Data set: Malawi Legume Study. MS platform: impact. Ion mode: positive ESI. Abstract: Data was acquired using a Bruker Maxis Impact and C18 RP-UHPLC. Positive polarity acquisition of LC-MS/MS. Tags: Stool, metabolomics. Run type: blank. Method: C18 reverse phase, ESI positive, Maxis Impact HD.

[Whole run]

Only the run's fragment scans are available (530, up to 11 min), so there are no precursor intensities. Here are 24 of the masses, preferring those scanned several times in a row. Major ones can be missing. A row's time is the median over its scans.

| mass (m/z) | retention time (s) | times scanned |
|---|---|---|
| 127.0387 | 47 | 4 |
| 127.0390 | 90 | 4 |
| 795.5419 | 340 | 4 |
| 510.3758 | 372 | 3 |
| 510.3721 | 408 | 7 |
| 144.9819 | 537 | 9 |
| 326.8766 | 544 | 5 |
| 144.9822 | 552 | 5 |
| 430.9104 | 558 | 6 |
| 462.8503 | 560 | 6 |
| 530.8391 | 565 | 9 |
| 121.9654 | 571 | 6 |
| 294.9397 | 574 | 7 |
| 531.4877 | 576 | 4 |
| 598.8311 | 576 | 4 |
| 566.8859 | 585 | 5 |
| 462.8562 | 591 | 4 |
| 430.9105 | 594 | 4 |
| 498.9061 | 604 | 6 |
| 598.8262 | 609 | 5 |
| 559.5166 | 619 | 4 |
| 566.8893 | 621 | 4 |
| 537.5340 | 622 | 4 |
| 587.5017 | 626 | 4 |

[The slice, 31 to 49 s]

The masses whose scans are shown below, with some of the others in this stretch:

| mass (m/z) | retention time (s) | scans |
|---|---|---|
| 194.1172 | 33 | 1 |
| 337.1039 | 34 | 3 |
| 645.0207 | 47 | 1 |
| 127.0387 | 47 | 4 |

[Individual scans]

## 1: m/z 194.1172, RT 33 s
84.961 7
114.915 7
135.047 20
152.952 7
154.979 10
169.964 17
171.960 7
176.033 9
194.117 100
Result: Ion formula probably C11H16NO2+.

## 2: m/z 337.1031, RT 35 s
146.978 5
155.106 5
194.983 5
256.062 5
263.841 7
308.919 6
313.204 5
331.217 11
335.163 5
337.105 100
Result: The ion is C18H18NaO5+. This ion alone may not settle the call.

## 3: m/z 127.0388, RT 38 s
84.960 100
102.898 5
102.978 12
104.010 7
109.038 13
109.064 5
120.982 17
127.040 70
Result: Ion formula probably C6H7O3+. Some main peaks are unassigned, so the spectrum may be mixed.

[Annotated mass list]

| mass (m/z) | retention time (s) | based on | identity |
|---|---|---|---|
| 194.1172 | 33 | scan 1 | tentatively C11H16NO2+ |
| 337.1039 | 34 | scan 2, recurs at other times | probably C18H18NaO5+ (perhaps background, or a peak's tail) |
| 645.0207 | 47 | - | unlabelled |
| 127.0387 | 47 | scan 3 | tentatively C6H7O3+ (the spectrum may be mixed) |